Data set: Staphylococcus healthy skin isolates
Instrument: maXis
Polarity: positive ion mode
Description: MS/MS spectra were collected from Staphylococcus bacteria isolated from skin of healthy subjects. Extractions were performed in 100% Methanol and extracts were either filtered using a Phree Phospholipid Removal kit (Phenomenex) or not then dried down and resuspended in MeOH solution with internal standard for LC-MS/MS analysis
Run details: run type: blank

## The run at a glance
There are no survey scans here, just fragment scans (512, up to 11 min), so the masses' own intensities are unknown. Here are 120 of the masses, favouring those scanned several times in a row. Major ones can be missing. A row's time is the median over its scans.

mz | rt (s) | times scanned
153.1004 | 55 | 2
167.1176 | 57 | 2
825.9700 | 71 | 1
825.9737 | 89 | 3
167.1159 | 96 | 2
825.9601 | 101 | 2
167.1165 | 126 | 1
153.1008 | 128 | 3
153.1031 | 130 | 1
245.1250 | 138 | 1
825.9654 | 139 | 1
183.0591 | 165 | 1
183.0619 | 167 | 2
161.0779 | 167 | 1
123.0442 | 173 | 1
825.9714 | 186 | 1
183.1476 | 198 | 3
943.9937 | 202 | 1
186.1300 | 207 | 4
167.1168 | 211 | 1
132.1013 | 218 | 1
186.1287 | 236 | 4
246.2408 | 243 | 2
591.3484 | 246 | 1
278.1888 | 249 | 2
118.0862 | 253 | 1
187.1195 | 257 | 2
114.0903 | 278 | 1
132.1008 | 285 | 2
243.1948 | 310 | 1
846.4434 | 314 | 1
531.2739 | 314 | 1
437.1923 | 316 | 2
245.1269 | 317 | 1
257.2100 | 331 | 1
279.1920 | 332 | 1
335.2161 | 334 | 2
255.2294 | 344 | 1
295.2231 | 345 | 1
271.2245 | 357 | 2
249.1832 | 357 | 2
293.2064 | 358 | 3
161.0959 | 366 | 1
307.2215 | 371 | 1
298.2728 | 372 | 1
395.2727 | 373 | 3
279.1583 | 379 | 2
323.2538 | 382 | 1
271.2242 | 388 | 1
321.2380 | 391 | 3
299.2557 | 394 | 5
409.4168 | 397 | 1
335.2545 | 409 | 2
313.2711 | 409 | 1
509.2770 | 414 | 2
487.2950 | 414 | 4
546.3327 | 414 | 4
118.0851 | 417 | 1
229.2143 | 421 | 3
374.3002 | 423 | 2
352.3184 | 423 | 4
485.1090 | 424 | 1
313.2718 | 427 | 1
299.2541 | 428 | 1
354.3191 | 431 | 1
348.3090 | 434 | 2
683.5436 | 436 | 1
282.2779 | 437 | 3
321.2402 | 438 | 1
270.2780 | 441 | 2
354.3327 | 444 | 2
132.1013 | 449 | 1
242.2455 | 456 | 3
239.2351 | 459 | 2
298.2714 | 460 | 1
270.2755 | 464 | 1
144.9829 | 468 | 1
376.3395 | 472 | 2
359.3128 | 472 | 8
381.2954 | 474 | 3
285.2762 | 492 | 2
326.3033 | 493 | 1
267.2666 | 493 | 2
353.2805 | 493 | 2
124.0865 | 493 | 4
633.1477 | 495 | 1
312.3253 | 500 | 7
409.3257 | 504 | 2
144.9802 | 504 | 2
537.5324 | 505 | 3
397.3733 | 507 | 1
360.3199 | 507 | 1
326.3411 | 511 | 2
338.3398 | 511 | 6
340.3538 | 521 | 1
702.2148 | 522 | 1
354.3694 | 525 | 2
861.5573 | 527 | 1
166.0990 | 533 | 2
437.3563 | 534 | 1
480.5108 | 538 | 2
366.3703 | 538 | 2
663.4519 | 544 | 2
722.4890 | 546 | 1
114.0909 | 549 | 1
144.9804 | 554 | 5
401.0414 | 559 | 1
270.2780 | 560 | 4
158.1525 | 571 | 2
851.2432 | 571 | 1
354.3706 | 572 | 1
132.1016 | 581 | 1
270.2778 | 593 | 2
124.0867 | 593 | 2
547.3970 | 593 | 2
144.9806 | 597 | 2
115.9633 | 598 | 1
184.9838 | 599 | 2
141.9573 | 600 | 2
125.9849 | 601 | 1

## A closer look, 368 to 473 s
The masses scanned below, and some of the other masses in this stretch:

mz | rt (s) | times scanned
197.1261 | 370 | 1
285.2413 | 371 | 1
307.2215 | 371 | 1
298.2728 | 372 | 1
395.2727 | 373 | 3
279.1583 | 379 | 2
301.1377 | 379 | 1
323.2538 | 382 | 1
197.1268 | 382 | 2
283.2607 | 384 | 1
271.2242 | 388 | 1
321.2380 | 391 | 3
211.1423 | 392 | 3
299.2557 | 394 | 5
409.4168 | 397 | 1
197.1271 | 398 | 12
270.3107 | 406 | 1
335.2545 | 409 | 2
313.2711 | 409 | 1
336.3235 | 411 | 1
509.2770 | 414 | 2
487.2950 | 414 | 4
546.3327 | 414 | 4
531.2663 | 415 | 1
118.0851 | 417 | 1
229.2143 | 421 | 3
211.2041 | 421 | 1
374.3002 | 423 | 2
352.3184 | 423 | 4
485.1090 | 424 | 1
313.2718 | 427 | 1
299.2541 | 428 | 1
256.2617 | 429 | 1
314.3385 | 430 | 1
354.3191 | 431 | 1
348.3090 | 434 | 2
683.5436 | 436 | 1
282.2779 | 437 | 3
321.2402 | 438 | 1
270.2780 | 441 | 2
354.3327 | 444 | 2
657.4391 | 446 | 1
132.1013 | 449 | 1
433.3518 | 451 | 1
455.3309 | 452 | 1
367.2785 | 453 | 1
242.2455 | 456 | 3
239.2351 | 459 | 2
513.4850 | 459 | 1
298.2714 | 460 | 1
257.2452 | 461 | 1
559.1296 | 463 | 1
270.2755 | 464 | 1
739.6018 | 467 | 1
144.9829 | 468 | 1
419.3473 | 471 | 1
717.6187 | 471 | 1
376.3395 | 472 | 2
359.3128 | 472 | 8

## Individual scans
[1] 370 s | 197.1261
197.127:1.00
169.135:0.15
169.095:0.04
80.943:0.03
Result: C10H17N2O2+; most likely C10H16N2O2 as [M+H]+. No structure assigned. A better scan would help confirm this.
Peak assignments: 197.127 precursor; 169.135 C9H17N2O+ (CO lost)

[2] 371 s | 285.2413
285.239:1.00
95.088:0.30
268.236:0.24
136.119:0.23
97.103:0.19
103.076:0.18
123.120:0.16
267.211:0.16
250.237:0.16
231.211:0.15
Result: Ion formula probably C17H33O3+. A better scan would help confirm this.

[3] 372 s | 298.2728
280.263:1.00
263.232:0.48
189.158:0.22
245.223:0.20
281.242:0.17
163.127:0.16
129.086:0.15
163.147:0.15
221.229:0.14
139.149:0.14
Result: Ion formula C18H36NO2+; adduct and structure open.

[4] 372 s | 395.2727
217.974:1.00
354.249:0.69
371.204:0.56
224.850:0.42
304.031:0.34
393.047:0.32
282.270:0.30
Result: Ion formula probably C21H40NaO5+. This ion alone may not settle the call.

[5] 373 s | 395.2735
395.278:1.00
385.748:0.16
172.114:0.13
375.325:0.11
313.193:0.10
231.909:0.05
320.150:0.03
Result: Ion formula probably C21H40NaO5+. This ion alone may not settle the call.

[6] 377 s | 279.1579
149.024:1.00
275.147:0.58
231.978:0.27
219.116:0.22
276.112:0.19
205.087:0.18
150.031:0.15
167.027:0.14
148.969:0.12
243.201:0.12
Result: Tentatively Dibutyl phthalate, CCCCOC(=O)c1ccccc1C(=O)OCCCC or a related isomer (C16H22O4, [M+H]+).

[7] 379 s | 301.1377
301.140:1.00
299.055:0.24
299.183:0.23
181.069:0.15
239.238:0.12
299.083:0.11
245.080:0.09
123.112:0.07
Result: Ion formula C16H22NaO4+; adduct and structure open. This ion alone may not settle the call.

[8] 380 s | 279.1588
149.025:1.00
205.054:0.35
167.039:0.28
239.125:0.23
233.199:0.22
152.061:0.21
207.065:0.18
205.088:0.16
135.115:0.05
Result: Tentatively Dibutyl phthalate, CCCCOC(=O)c1ccccc1C(=O)OCCCC or a related isomer (C16H22O4, [M+H]+). Likely class: Benzene and substituted derivatives.
Peak assignments: 239.125 C13H19O4+ (C3H4 lost); 207.065 C11H11O4+ (C5H12 lost); 149.025 C8H5O3+; 135.115 C10H15+

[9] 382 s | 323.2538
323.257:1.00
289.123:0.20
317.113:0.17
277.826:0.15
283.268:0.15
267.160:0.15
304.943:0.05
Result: Ion formula probably C20H35O3+. A better scan would help confirm this.

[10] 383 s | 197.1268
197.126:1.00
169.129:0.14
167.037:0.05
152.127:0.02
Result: Ion formula C10H17N2O2+; adduct and structure open. A better scan would help confirm this.

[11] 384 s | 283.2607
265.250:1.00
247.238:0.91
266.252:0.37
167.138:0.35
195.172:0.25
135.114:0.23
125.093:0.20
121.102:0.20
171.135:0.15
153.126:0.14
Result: Ion formula C18H35O2+; adduct and structure open. A better scan would help confirm this.

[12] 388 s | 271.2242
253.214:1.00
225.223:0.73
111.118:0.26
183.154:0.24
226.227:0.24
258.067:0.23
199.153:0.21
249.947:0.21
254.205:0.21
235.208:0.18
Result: Ion formula probably C16H31O3+. A better scan would help confirm this.
Peak assignments: 253.214 C16H29O2+ (H2O lost); 235.208 C16H27O+ (2 H2O lost); 225.223 C15H29O+ (CH2O2 lost); 111.118 C8H15+

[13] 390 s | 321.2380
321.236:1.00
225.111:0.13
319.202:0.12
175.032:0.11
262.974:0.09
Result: Ion formula probably C18H34NaO3+. This ion alone may not settle the call.

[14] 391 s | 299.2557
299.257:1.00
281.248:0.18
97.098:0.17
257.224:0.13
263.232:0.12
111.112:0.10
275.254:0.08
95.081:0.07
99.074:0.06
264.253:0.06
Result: Ion formula probably C18H35O3+.

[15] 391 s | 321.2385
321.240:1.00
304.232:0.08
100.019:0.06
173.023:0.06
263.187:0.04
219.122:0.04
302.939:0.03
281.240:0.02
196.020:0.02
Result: Ion formula C18H34NaO3+; adduct and structure open. This ion alone may not settle the call.

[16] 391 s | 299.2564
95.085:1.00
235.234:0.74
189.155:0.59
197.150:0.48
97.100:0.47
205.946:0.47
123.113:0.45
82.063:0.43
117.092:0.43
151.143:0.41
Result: By mass alone: 117.092 C6H13O2+, 97.100 C7H13+.

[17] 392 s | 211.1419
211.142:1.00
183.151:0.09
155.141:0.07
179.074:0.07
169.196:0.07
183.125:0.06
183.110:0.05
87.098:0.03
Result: Ion formula C11H19N2O2+; adduct and structure open. A better scan would help confirm this.

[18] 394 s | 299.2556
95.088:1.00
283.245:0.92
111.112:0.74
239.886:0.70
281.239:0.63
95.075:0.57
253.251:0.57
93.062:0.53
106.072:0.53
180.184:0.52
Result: Ion formula probably C18H35O3+. A better scan would help confirm this.

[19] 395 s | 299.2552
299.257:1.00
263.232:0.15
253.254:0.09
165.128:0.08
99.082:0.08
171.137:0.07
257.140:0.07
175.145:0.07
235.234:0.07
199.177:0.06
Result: Ion formula C18H35O3+; adduct and structure open. A better scan would help confirm this.

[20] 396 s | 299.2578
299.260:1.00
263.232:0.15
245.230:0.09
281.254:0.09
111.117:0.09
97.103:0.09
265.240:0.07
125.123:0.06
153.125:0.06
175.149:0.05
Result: Ion formula probably C18H35O3+.

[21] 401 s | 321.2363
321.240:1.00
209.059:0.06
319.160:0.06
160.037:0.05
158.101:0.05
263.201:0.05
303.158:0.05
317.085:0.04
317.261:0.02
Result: Ion formula probably C18H34NaO3+. This ion alone may not settle the call.

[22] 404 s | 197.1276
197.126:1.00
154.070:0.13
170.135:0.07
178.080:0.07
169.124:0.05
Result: Ion formula probably C10H17N2O2+. A better scan would help confirm this.

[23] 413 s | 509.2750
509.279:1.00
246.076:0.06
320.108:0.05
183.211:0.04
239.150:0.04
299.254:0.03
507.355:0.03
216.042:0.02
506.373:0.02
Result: Ion formula probably C29H43NaO4P+. This ion alone may not settle the call.

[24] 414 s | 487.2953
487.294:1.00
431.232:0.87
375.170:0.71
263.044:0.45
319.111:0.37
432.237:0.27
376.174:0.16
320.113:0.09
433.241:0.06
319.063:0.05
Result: [M+H]+ of C29H43O4P; best candidate, uncertain: CC(C)(C)c1cc2c(c(C(C)(C)C)c1)OP(=O)(O)Oc1c(cc(C(C)(C)C)cc1C(C)(C)C)C2. Likely class: Organic phosphoric acids and derivatives.
Peak assignments: 487.294 precursor; 431.232 C25H36O4P+ (C4H8 lost); 375.170 C21H28O4P+; 319.111 C17H20O4P+; 263.044 C13H12O4P+
Ranked candidates for C29H43O4P [M+H]+: CC(C)(C)c1cc2c(c(C(C)(C)C)c1)OP(=O)(O)Oc1c(cc(C(C)(C)C)cc1C(C)(C)C)C2 55%; COP1(=O)Oc2c(cc(C(C)(C)C)cc2C(C)(C)C)-c2cc(C(C)(C)C)cc(C(C)(C)C)c2O1 3%; CC(C)(C)c1cc(C(C)(C)C)c2cc1Cc1cc(c(C(C)(C)C)cc1C(C)(C)C)OP(=O)(O)O2 3%; none of these 39%

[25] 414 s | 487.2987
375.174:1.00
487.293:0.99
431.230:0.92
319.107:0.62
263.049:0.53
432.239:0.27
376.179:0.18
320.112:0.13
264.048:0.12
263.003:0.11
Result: [M+H]+ of C29H43O4P; best candidate, uncertain: CC(C)(C)c1cc2c(c(C(C)(C)C)c1)OP(=O)(O)Oc1c(cc(C(C)(C)C)cc1C(C)(C)C)C2. Likely class: Organic phosphoric acids and derivatives.
Peak assignments: 487.293 precursor; 431.230 C25H36O4P+ (C4H8 lost); 375.174 C21H28O4P+; 319.107 C17H20O4P+
Ranked candidates for C29H43O4P [M+H]+: CC(C)(C)c1cc2c(c(C(C)(C)C)c1)OP(=O)(O)Oc1c(cc(C(C)(C)C)cc1C(C)(C)C)C2 55%; COP1(=O)Oc2c(cc(C(C)(C)C)cc2C(C)(C)C)-c2cc(C(C)(C)C)cc(C(C)(C)C)c2O1 3%; CC(C)(C)c1cc(C(C)(C)C)c2cc1Cc1cc(c(C(C)(C)C)cc1C(C)(C)C)OP(=O)(O)O2 3%; none of these 39%

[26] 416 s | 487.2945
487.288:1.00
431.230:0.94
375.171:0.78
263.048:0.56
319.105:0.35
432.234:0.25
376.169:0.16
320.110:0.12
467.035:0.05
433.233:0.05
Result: Losses from the precursor: C4H8 to 431.230.

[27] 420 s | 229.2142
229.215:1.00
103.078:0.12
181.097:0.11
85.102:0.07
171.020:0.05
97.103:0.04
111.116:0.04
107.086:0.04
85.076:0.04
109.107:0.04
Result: Ion formula C14H29O2+; adduct and structure open. A better scan would help confirm this.

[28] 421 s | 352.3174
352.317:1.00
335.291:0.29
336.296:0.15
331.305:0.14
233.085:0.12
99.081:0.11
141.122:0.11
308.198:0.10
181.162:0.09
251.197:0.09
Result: Ion formula probably C22H42NO2+. A better scan would help confirm this.

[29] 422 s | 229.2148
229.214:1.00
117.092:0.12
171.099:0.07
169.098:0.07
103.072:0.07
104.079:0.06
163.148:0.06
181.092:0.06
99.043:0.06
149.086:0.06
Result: Ion formula probably C14H29O2+.

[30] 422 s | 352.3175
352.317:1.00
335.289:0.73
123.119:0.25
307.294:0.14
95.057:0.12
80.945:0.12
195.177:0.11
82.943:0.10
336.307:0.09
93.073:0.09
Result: Ion formula probably C22H42NO2+. A better scan would help confirm this.

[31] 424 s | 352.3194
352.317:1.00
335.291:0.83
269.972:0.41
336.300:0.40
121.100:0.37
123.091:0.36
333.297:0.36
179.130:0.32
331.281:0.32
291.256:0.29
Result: Ion formula probably C22H42NO2+. A better scan would help confirm this.

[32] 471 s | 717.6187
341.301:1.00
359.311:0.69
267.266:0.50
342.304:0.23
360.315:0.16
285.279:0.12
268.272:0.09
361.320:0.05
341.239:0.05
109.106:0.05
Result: Ion formula C42H85O8+; adduct and structure open. Likely class: Glycerolipids. This ion alone may not settle the call.
Peak assignments: 359.311 C21H43O4+; 341.301 C21H41O3+; 285.279 C18H37O2+; 267.266 C18H35O+

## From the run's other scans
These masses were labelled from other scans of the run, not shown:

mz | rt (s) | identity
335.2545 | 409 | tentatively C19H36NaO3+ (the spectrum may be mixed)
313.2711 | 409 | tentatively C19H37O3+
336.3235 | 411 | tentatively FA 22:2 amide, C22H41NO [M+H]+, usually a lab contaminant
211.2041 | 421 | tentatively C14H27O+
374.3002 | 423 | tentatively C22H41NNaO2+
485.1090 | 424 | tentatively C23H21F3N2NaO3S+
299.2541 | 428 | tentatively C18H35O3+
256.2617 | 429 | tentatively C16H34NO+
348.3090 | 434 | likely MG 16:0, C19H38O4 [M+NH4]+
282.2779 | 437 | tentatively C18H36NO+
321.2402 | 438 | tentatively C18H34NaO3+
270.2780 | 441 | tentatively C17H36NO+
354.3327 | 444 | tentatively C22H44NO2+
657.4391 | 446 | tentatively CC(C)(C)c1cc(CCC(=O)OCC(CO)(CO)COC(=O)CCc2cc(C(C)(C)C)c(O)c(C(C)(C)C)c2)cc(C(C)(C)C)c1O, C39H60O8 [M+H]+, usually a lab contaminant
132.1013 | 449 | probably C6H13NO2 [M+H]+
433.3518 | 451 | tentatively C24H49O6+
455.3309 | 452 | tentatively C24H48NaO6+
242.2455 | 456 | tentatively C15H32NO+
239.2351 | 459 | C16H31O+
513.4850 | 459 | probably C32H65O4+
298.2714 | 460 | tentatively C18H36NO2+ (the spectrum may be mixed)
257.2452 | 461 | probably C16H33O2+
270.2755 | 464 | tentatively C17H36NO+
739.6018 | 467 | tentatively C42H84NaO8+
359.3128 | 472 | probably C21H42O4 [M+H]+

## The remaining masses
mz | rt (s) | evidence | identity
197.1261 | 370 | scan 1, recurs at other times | probably C10H16N2O2 [M+H]+ (perhaps background, or a peak's tail)
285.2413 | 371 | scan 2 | tentatively C17H33O3+
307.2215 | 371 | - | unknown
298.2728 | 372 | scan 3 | probably C18H36NO2+
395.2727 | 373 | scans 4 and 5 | tentatively C21H40NaO5+
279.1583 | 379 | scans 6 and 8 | tentatively Dibutyl phthalate or an isomer, C16H22O4 [M+H]+, usually a lab contaminant
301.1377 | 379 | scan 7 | probably C16H22NaO4+
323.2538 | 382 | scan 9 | tentatively C20H35O3+
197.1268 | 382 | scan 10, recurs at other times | probably C10H17N2O2+ (perhaps background, or a peak's tail)
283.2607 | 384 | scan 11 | probably C18H35O2+
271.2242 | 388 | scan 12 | tentatively C16H31O3+
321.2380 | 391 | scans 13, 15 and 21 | tentatively C18H34NaO3+
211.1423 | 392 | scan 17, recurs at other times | probably C11H19N2O2+ (perhaps background, or a peak's tail)
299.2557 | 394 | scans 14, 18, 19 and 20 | tentatively C18H35O3+
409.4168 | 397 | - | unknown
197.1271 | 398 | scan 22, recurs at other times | tentatively C10H17N2O2+ (perhaps background, or a peak's tail)
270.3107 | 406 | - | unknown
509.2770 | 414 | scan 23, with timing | probably [M+Na]+ of the molecule that gives 487.2950 (C29H43O4P), usually a lab contaminant
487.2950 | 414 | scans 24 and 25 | tentatively CC(C)(C)c1cc2c(c(C(C)(C)C)c1)OP(=O)(O)Oc1c(cc(C(C)(C)C)cc1C(C)(C)C)C2, C29H43O4P [M+H]+, usually a lab contaminant
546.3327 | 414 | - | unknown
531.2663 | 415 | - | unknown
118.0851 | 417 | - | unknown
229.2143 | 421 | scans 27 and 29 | probably C14H29O2+
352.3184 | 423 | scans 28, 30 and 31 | tentatively C22H42NO2+
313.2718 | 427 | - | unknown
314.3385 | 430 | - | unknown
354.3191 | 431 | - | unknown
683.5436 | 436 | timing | probably [2M+Na]+ of the molecule that gives 348.3090 (likely MG 16:0)
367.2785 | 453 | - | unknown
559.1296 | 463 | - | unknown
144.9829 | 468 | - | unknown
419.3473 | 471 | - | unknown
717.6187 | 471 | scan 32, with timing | probably [2M+H]+ of the molecule that gives 359.3128 (C21H42O4)
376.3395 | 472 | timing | probably [M+NH4]+ of the molecule that gives 359.3128 (C21H42O4)

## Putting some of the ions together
- At 414 s, 2 masses probably come from one molecule, tentatively CC(C)(C)c1cc2c(c(C(C)(C)C)c1)OP(=O)(O)Oc1c(cc(C(C)(C)C)cc1C(C)(C)C)C2 (C29H43O4P), usually a lab contaminant: 487.2950 [M+H]+ and 509.2770 [M+Na]+.
- At 434 s, 2 masses probably come from one molecule, likely MG 16:0 (C19H38O4): 348.3090 [M+NH4]+ and 683.5436 [2M+Na]+.
- At 472 s, 3 masses probably come from one molecule, C21H42O4: 359.3128 [M+H]+, 376.3395 [M+NH4]+ and 717.6187 [2M+H]+.